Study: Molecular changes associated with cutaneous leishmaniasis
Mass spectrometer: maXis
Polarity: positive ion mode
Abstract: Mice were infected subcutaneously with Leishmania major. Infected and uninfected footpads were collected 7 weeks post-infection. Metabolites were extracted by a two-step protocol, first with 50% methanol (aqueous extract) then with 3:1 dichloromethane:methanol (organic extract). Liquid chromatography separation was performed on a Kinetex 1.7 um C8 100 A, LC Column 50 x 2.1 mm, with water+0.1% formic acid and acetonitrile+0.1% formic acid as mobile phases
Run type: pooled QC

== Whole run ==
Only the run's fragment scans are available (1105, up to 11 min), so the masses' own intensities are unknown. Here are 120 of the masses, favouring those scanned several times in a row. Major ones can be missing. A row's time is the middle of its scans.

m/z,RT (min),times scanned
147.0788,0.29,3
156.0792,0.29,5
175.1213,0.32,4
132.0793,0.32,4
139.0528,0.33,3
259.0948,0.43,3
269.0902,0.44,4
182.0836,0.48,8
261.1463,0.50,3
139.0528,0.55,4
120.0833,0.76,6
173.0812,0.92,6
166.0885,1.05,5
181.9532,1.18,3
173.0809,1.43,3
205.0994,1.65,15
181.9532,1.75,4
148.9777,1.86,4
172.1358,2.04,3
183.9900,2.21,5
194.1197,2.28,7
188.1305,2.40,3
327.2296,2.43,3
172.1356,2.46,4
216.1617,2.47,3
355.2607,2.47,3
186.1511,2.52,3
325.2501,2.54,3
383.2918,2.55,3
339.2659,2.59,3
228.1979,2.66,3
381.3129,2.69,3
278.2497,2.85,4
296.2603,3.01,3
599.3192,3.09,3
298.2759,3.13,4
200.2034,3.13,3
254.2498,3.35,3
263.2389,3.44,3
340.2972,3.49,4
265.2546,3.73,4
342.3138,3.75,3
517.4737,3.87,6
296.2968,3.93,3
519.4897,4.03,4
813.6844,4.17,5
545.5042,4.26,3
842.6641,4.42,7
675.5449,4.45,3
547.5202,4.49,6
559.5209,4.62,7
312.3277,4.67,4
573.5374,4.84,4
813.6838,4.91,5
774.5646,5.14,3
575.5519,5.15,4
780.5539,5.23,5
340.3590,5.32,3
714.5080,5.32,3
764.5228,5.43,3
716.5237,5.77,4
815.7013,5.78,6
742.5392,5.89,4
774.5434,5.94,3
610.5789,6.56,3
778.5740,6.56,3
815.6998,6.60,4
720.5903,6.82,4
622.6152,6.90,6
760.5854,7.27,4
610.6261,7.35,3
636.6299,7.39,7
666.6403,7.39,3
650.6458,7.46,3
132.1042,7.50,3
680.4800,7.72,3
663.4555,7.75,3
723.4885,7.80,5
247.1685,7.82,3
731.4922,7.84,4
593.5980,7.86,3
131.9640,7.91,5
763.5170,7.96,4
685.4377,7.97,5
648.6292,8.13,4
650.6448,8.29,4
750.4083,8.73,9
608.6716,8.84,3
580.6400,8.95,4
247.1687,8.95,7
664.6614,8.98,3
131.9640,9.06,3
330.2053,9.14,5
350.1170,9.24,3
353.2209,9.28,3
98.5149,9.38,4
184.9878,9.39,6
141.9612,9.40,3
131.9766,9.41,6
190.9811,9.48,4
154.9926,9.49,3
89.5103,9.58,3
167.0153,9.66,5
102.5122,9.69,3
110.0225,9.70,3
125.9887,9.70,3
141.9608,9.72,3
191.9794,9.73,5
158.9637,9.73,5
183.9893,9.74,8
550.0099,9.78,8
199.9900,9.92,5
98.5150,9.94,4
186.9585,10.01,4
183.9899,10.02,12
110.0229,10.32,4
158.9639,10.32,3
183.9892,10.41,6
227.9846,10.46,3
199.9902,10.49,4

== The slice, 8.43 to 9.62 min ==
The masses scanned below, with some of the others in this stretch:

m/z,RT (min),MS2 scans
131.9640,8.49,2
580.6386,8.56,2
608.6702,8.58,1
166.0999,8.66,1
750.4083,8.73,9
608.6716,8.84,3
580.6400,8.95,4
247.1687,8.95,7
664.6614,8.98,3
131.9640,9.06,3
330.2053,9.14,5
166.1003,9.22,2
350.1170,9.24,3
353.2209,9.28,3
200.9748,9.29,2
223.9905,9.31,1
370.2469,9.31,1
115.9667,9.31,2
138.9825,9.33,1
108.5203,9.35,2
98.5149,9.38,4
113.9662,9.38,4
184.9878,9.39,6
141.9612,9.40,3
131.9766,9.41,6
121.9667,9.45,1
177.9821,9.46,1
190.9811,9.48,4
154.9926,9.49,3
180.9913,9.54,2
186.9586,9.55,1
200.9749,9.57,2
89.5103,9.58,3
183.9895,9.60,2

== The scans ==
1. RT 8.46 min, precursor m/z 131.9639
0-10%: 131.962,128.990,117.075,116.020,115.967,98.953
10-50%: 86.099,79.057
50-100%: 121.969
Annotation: Likely inorganic or metal-containing ion.

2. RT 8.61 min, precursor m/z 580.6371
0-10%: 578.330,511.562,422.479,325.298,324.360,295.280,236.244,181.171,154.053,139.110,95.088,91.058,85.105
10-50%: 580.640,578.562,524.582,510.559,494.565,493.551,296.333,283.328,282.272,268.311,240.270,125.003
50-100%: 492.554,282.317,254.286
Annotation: Best ion formula, uncertain: C39H82NO+.
Peak assignments:
- 240.270 = C16H34N+
- 254.286 = C17H36N+
- 282.317 = C19H40N+
- 296.333 = C20H42N+
- 492.554 = C34H70N+ (loss of C5H12O)
- 494.565 = C34H72N+ (loss of C5H10O)
- 510.559 = C34H72NO+ (loss of C5H10)
- 524.582 = C35H74NO+ (loss of C4H8)
- 580.640 = precursor

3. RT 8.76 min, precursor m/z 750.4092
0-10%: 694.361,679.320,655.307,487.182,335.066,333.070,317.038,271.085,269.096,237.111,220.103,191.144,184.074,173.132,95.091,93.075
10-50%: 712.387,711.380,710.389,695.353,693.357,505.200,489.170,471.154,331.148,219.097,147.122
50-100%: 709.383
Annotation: Level 4: C42H50F2N9O2+.
Peak assignments:
- 173.132 = C13H17+
- 219.097 = C14H13F2+
- 237.111 = C9H13N6O2+
- 655.307 = C39H37F2N8+
- 709.383 = C40H47F2N8O2+ (loss of C2H3N)

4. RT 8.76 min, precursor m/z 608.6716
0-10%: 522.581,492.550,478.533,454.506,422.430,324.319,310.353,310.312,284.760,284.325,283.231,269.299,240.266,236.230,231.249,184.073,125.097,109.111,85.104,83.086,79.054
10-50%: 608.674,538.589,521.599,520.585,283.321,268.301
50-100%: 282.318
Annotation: Ion formula C41H86NO+; adduct and structure open.
Peak assignments:
- 268.301 = C18H38N+
- 282.318 = C19H40N+
- 478.533 = C33H68N+ (loss of C8H18O)
- 492.550 = C34H70N+ (loss of C7H16O)
- 520.585 = C36H74N+ (loss of C5H12O)
- 521.599 = C37H77+ (loss of C4H9NO)
- 538.589 = C36H76NO+ (loss of C5H10)
- 608.674 = precursor

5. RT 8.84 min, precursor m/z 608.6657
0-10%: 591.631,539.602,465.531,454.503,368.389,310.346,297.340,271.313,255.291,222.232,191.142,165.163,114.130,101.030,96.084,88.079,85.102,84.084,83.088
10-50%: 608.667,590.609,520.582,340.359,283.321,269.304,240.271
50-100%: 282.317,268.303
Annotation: Best ion formula, uncertain: C41H86NO+. A better scan would help confirm this.
Peak assignments:
- 85.102 = C6H13+
- 165.163 = C12H21+
- 240.271 = C16H34N+
- 268.303 = C18H38N+
- 282.317 = C19H40N+
- 310.346 = C21H44N+
- 340.359 = C22H46NO+
- 368.389 = C24H50NO+
- 454.503 = C30H64NO+ (loss of C11H22)
- 520.582 = C36H74N+ (loss of C5H12O)
- 608.667 = precursor

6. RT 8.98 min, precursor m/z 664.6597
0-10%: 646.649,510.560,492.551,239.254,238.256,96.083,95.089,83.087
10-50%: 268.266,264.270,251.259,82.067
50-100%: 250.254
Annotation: C43H86NO3+; most likely C43H85NO3 as [M+H]+. No structure assigned.
Peak assignments:
- 250.254 = C17H32N+
- 264.270 = C18H34N+
- 268.266 = C17H34NO+
- 510.560 = C34H72NO+ (loss of C9H14O2)
- 646.649 = C43H84NO2+ (loss of H2O)

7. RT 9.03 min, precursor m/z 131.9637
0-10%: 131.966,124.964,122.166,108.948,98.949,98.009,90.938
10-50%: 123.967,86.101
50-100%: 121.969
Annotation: Likely inorganic or metal-containing ion. A better scan would help confirm this.

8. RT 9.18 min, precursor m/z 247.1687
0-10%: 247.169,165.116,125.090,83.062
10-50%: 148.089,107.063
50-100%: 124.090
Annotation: Best ion formula, uncertain: C12H19N6+. The call may need more than this one scan. Much of the strong signal is not assigned to this ion.

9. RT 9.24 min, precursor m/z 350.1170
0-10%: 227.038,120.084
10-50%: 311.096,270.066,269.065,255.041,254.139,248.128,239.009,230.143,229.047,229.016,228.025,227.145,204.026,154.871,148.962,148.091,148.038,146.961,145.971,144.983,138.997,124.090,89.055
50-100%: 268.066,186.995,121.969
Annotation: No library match. Candidate ion formulas, none certain: C16H20N3O4S+ 0.59. If right, neutral C16H19N3O4S, [M+H]+. Under C16H20N3O4S+: assigned ions: 268.066 C12H14NO4S+, 248.128 C14H18NO3+, 227.038 C10H11O4S+, 148.091 C5H14N3S+, 138.997 C5H3N2OS+, 120.084 C5H14NS+.

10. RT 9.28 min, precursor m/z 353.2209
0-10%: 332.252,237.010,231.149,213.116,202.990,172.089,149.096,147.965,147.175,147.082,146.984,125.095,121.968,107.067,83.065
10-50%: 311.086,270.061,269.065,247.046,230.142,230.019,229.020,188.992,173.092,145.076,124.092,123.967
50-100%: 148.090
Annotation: Best ion formula, uncertain: C22H29N2O2+. A better scan would help confirm this. Much of the strong signal is not assigned to this ion.

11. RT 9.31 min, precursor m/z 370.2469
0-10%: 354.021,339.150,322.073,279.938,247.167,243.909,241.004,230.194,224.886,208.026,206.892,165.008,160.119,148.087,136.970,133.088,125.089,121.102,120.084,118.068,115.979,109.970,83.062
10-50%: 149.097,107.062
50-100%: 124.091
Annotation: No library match. No formula scored well. Small ions: 149.097 C10H13O+, 121.102 C9H13+, 83.062 C4H7N2+.

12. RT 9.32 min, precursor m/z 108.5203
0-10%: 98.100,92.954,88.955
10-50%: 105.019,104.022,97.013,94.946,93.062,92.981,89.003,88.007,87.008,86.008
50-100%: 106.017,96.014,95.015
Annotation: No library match. No formula scored well.

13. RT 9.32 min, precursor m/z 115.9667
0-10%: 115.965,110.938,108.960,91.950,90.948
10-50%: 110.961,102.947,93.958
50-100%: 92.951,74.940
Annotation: Likely inorganic or metal-containing ion.

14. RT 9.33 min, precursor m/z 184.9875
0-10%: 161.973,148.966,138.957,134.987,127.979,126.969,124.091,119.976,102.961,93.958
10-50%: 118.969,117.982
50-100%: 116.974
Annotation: Likely inorganic or metal-containing ion.

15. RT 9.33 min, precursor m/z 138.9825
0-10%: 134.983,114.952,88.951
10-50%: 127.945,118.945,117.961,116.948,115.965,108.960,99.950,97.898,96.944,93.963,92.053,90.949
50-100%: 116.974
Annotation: Likely inorganic or metal-containing ion. A better scan would help confirm this.

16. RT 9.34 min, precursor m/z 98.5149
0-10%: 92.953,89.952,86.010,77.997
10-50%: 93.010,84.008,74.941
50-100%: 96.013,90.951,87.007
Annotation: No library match. No formula scored well.

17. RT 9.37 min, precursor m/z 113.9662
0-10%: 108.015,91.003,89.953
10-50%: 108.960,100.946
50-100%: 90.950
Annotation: Probably not a sample metabolite as such: iron adduct ion, FeC2H4NO+.

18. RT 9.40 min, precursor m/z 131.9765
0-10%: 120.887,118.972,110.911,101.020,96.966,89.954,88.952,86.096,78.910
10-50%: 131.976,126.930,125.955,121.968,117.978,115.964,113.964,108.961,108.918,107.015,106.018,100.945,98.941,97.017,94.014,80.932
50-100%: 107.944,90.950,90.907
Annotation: Likely inorganic or metal-containing ion.

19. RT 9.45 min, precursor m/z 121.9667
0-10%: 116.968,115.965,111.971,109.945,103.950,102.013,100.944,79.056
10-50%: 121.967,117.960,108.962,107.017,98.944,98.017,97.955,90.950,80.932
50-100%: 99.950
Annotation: Likely inorganic or metal-containing ion.

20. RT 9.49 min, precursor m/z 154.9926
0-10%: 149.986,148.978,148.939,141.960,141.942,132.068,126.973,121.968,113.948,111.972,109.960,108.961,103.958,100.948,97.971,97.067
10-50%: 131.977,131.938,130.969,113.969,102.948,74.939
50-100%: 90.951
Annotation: Likely inorganic or metal-containing ion. A better scan would help confirm this.

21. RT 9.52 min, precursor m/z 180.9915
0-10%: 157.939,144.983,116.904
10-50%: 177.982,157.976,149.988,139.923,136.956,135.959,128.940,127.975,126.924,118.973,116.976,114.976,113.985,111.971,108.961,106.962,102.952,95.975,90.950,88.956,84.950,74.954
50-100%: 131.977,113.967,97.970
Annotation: Likely inorganic or metal-containing ion.

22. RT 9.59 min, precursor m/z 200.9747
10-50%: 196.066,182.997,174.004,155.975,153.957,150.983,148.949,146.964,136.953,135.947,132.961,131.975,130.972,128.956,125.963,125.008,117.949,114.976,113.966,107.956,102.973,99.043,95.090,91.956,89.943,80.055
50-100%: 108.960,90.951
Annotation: Likely inorganic or metal-containing ion. A better scan would help confirm this.

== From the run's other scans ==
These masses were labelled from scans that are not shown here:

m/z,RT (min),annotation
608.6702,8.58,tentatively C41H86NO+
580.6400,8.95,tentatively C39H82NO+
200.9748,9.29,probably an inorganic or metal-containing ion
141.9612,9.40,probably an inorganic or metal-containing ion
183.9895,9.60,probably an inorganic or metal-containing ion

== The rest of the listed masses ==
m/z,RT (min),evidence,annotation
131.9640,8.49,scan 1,probably an inorganic or metal-containing ion
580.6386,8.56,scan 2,tentatively C39H82NO+
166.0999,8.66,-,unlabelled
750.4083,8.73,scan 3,C42H50F2N9O2+
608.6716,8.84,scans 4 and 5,C41H86NO+
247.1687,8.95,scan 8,tentatively C12H19N6+ (the spectrum may be mixed)
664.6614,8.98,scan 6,probably C43H85NO3 [M+H]+
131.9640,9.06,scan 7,probably an inorganic or metal-containing ion
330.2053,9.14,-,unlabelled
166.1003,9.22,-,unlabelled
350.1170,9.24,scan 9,unlabelled
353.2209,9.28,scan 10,tentatively C22H29N2O2+ (the spectrum may be mixed)
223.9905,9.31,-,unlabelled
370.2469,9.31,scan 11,unlabelled
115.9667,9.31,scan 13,probably an inorganic or metal-containing ion
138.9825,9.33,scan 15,probably an inorganic or metal-containing ion
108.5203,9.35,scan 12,unlabelled
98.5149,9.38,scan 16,unlabelled
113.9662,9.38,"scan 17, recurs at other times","probably an iron adduct ion (perhaps background, or a peak's tail)"
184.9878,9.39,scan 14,probably an inorganic or metal-containing ion
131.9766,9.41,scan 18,probably an inorganic or metal-containing ion
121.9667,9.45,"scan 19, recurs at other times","probably an inorganic or metal-containing ion (perhaps background, or a peak's tail)"
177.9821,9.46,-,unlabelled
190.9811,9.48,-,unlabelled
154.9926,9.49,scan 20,probably an inorganic or metal-containing ion
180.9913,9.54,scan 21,probably an inorganic or metal-containing ion
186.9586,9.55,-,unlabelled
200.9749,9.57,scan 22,probably an inorganic or metal-containing ion
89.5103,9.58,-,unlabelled